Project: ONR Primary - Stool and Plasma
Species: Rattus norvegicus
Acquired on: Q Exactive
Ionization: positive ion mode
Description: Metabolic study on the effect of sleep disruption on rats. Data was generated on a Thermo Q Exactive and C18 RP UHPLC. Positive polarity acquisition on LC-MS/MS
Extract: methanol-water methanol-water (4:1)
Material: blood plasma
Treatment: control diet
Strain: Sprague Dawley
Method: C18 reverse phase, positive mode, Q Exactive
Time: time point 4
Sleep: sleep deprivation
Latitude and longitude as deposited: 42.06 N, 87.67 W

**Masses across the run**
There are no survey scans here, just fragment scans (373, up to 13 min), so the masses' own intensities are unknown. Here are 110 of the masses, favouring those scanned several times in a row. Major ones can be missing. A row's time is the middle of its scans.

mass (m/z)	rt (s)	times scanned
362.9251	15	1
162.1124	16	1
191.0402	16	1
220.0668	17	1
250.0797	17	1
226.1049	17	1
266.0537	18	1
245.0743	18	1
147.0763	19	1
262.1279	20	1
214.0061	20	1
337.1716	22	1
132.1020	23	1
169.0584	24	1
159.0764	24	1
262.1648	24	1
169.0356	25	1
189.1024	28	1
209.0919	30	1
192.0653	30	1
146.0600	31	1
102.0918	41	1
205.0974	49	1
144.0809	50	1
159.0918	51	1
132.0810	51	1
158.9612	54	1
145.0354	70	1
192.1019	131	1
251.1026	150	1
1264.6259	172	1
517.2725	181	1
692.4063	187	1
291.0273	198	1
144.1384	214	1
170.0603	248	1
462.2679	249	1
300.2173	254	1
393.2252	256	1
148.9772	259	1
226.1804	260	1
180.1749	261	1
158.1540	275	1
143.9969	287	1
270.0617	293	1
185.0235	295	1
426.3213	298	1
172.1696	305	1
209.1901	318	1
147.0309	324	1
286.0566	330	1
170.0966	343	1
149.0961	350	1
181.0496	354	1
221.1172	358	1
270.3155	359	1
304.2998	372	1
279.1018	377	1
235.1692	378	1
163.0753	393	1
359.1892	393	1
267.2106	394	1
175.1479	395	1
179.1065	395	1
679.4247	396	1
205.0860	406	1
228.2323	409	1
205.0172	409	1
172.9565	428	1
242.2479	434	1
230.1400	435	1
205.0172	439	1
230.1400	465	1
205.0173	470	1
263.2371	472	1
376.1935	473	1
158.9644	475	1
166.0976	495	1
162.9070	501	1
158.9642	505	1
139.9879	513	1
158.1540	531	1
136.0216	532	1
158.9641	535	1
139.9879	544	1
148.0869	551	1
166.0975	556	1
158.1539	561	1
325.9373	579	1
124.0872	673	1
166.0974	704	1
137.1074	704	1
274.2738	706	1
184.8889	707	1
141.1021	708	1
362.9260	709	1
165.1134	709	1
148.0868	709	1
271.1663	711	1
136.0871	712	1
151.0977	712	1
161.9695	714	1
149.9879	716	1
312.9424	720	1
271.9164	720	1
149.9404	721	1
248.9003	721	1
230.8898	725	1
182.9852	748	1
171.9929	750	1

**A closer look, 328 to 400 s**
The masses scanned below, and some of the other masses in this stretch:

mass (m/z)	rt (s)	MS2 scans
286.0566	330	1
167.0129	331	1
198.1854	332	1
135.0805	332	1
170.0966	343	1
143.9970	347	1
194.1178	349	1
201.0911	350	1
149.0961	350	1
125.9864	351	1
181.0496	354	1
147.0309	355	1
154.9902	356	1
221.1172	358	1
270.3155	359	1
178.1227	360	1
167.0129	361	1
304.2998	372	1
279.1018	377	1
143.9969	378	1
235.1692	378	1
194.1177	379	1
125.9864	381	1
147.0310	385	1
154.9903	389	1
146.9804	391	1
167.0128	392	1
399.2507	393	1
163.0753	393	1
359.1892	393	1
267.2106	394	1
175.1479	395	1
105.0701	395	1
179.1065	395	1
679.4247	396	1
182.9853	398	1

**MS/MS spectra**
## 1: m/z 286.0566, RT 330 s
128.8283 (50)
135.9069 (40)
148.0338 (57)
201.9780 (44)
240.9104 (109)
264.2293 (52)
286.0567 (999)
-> Reads as inorganic or metal-containing ion. (p = 0.65)

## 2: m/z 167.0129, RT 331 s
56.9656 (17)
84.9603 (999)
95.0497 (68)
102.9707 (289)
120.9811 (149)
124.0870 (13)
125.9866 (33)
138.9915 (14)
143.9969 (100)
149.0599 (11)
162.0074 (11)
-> Reads as inorganic or metal-containing ion. (p = 0.80)

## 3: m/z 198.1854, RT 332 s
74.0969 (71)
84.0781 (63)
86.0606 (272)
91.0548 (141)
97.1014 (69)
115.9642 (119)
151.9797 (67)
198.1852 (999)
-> [M+H]+ of C12H23NO; best candidate, uncertain: N-Octyl-2-pyrrolidone, CCCCCCCCN1CCCC1=O. (p = 0.65).
Structure candidates for C12H23NO [M+H]+, most likely first: N-Octyl-2-pyrrolidone, CCCCCCCCN1CCCC1=O: 0.65; N-octylbut-2-enamide, CC=CC(=O)NCCCCCCCC: 0.04; none of these: 0.31
Peaks: 198.1852 = precursor; 97.1014 = C7H13+; 91.0548 = C7H7+; 86.0606 = C4H8NO+; 74.0969 = C4H12N+

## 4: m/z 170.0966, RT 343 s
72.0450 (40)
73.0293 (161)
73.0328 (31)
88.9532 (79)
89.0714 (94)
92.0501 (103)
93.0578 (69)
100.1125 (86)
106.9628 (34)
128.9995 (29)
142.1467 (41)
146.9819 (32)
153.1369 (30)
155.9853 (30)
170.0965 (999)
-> The ion is C12H12N+.

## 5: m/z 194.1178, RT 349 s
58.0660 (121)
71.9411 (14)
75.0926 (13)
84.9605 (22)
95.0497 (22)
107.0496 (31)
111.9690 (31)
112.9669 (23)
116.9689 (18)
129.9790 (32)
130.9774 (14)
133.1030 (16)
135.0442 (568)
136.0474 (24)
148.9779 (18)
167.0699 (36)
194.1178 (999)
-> The ion is C11H16NO2+. This scan alone may not settle the call. (p = 0.97).
Structure candidates for C11H16NO2 [M]+, most likely first: (4-carboxyphenyl)methyl-trimethylazanium, C[N+](C)(C)Cc1ccc(C(=O)O)cc1: 0.47; none of these: 0.53
Peaks: 194.1178 = precursor; 135.0442 = C8H7O2+ (loss of C3H9N); 107.0496 = C7H7O+ (loss of C4H9NO); 58.0660 = C3H8N+

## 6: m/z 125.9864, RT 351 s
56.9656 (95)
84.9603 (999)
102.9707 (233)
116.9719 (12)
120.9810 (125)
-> Likely calcium adduct ion: CaC3H4NO2+. (p = 0.65)

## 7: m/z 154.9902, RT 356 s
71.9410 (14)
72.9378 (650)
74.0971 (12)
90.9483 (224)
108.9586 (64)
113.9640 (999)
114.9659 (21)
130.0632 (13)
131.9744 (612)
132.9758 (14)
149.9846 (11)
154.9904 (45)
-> Reads as inorganic or metal-containing ion. (p = 0.80)

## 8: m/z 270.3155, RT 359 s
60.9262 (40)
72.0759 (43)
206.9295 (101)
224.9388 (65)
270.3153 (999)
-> The ion is C18H40N+.

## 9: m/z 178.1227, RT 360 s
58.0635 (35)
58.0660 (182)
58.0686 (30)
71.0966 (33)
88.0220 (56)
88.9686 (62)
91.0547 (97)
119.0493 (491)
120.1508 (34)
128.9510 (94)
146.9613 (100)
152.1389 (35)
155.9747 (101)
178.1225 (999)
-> Ion formula probably C11H16NO+. (p = 0.82).
Structure candidates for C11H16NO [M]+, most likely first: (2-formylphenyl)methyl-trimethylazanium, C[N+](C)(C)Cc1ccccc1C=O: 0.12; (3-formylphenyl)methyl-trimethylazanium, C[N+](C)(C)Cc1cccc(C=O)c1: 0.06; trimethyl(phenacyl)azanium, C[N+](C)(C)CC(=O)c1ccccc1: 0.05; none of these: 0.77
Peaks: 178.1225 = precursor; 119.0493 = C8H7O+ (loss of C3H9N); 91.0547 = C7H7+ (loss of C4H9NO); 58.0660 = C3H8N+

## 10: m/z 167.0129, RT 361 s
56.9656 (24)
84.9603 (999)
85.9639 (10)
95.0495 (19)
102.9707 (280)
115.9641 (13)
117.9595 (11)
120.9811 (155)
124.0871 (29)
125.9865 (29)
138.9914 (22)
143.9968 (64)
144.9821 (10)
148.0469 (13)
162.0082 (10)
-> Reads as inorganic or metal-containing ion. (p = 0.80)

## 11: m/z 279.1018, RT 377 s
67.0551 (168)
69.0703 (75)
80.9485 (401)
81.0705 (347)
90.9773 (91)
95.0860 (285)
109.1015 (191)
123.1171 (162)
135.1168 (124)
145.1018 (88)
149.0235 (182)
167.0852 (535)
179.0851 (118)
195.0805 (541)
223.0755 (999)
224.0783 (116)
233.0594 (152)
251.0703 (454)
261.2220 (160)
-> C18H15O3+; most likely C18H14O3 as [M+H]+. No structure assigned. (p = 0.83).
Structure candidates for C18H14O3 [M+H]+, most likely first: 2-ethoxy-3-phenylnaphthalene-1,4-dione, CCOC1=C(c2ccccc2)C(=O)c2ccccc2C1=O: 0.35; 2-ethoxy-6-phenylnaphthalene-1,4-dione, CCOC1=CC(=O)c2cc(-c3ccccc3)ccc2C1=O: 0.05; none of these: 0.60
Peaks: 251.0703 = C16H11O3+ (loss of C2H4); 223.0755 = C15H11O2+ (loss of C3H4O); 195.0805 = C14H11O+ (loss of C4H4O2); 179.0851 = C14H11+; 167.0852 = C13H11+; 149.0235 = C8H5O3+; 81.0705 = C6H9+; 67.0551 = C5H7+

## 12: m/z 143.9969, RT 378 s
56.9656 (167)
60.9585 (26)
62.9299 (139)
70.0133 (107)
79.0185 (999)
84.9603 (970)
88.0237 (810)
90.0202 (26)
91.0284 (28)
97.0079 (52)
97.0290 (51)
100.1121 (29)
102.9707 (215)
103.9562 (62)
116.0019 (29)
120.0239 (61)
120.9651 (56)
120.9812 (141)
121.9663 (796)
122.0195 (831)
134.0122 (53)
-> By mass alone: 97.0290 C5H5O2+, 79.0185 C5H3O+.

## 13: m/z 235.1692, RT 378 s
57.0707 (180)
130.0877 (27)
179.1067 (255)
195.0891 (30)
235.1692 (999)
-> C15H23O2+; most likely C15H22O2 as [M+H]+. No structure assigned. (p = 0.85).
Structure candidates for C15H22O2 [M+H]+, most likely first: 3,5-Ditert-butyl-4-hydroxybenzaldehyde, CC(C)(C)c1cc(C=O)cc(C(C)(C)C)c1O: 0.34; 3,5-Di-tert-butylsalicylaldehyde, CC(C)(C)c1cc(C=O)c(O)c(C(C)(C)C)c1: 0.09; none of these: 0.57
Peaks: 235.1692 = precursor; 179.1067 = C11H15O2+ (loss of C4H8); 57.0707 = C4H9+

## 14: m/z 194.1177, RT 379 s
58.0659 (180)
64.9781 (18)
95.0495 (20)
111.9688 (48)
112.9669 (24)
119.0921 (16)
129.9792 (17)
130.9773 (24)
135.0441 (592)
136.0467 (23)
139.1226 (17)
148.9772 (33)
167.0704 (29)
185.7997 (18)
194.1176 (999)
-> The ion is C11H16NO2+. This scan alone may not settle the call. (p = 0.97).
Structure candidates for C11H16NO2 [M]+, most likely first: (4-carboxyphenyl)methyl-trimethylazanium, C[N+](C)(C)Cc1ccc(C(=O)O)cc1: 0.47; none of these: 0.53
Peaks: 194.1176 = precursor; 135.0441 = C8H7O2+ (loss of C3H9N); 58.0659 = C3H8N+

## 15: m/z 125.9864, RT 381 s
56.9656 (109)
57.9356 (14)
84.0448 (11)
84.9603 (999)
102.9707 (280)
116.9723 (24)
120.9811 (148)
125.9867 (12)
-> Likely calcium adduct ion: CaC3H4NO2+. (p = 0.65)

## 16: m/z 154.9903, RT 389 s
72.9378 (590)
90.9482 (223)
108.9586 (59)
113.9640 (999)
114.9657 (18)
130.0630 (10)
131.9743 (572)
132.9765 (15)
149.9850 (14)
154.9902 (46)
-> Reads as inorganic or metal-containing ion. (p = 0.80)

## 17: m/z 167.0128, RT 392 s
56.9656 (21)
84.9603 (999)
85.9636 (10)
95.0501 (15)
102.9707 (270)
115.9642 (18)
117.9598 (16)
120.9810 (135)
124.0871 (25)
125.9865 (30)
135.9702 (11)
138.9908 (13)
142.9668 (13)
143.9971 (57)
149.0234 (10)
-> Reads as inorganic or metal-containing ion. (p = 0.80)

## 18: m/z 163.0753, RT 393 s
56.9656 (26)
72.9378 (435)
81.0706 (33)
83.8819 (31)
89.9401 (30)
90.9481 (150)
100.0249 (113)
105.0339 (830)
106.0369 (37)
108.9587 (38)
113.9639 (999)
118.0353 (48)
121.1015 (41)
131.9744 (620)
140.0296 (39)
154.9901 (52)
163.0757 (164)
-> The ion is C10H11O2+. Some main peaks are unassigned, so the spectrum may be mixed.

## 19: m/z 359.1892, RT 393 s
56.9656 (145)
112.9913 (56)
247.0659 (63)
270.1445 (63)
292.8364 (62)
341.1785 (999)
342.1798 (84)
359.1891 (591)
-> Tentative formulas, best first: C18H31O5S+, score 0.09. Mass differences fit H2O to 341.1785.

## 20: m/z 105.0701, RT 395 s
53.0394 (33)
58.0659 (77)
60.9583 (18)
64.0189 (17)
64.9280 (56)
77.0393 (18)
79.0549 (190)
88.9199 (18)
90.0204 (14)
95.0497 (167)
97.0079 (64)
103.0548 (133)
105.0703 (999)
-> The ion is C8H9+.

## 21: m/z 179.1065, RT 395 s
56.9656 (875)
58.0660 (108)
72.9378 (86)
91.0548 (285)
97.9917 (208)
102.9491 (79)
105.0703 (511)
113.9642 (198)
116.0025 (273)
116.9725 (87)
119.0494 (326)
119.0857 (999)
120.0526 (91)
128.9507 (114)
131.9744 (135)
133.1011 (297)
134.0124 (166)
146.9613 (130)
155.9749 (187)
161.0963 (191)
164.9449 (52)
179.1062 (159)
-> C11H15O2+; most likely C11H14O2 as [M+H]+. No structure assigned. (p = 0.80).
Structure candidates for C11H14O2 [M+H]+, most likely first: 3-(4-ethylphenyl)propanoic Acid, CCc1ccc(CCC(=O)O)cc1: 0.06; 2-Phenylpropyl Acetate, CC(=O)OCC(C)c1ccccc1: 0.05; none of these: 0.89
Peaks: 179.1062 = precursor; 161.0963 = C11H13O+ (loss of H2O); 133.1011 = C10H13+ (loss of CH2O2); 119.0857 = C9H11+ (loss of C2H4O2); 119.0494 = C8H7O+ (loss of C3H8O); 105.0703 = C8H9+ (loss of C3H6O2); 91.0548 = C7H7+ (loss of C4H8O2)

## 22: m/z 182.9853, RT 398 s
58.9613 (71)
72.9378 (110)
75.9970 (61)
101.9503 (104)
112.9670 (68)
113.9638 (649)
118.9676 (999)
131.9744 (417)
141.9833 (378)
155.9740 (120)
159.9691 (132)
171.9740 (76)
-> Reads as inorganic or metal-containing ion. (p = 0.80)

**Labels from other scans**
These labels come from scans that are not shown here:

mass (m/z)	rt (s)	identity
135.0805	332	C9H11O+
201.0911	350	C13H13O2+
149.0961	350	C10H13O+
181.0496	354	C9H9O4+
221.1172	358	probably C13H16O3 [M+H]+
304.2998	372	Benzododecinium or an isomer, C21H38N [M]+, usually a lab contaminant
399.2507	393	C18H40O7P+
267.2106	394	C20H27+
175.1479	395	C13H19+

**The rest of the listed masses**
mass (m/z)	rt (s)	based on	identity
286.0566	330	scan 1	probably an inorganic or metal-containing ion
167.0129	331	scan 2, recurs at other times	probably an inorganic or metal-containing ion (perhaps background, or a peak's tail)
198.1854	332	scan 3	tentatively N-Octyl-2-pyrrolidone, C12H23NO [M+H]+, usually a lab contaminant
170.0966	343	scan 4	probably C12H12N+
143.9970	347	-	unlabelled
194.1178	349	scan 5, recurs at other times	probably C11H16NO2+ (perhaps background, or a peak's tail)
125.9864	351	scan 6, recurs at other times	probably a calcium adduct ion (perhaps background, or a peak's tail)
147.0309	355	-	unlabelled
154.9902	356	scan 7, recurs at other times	probably an inorganic or metal-containing ion (perhaps background, or a peak's tail)
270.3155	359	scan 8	probably C18H40N+
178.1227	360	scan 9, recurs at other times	tentatively C11H16NO+ (perhaps background, or a peak's tail)
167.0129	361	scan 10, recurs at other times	probably an inorganic or metal-containing ion (perhaps background, or a peak's tail)
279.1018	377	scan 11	probably C18H14O3 [M+H]+
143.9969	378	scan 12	unlabelled
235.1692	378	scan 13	probably C15H22O2 [M+H]+
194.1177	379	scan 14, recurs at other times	probably C11H16NO2+ (perhaps background, or a peak's tail)
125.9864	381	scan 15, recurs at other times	probably a calcium adduct ion (perhaps background, or a peak's tail)
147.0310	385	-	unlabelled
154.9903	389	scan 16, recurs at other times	probably an inorganic or metal-containing ion (perhaps background, or a peak's tail)
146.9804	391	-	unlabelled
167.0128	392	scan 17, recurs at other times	probably an inorganic or metal-containing ion (perhaps background, or a peak's tail)
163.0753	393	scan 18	probably C10H11O2+ (the spectrum may be mixed)
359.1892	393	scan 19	unlabelled
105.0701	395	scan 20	probably C8H9+
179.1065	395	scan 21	probably C11H14O2 [M+H]+
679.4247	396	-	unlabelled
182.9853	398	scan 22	probably an inorganic or metal-containing ion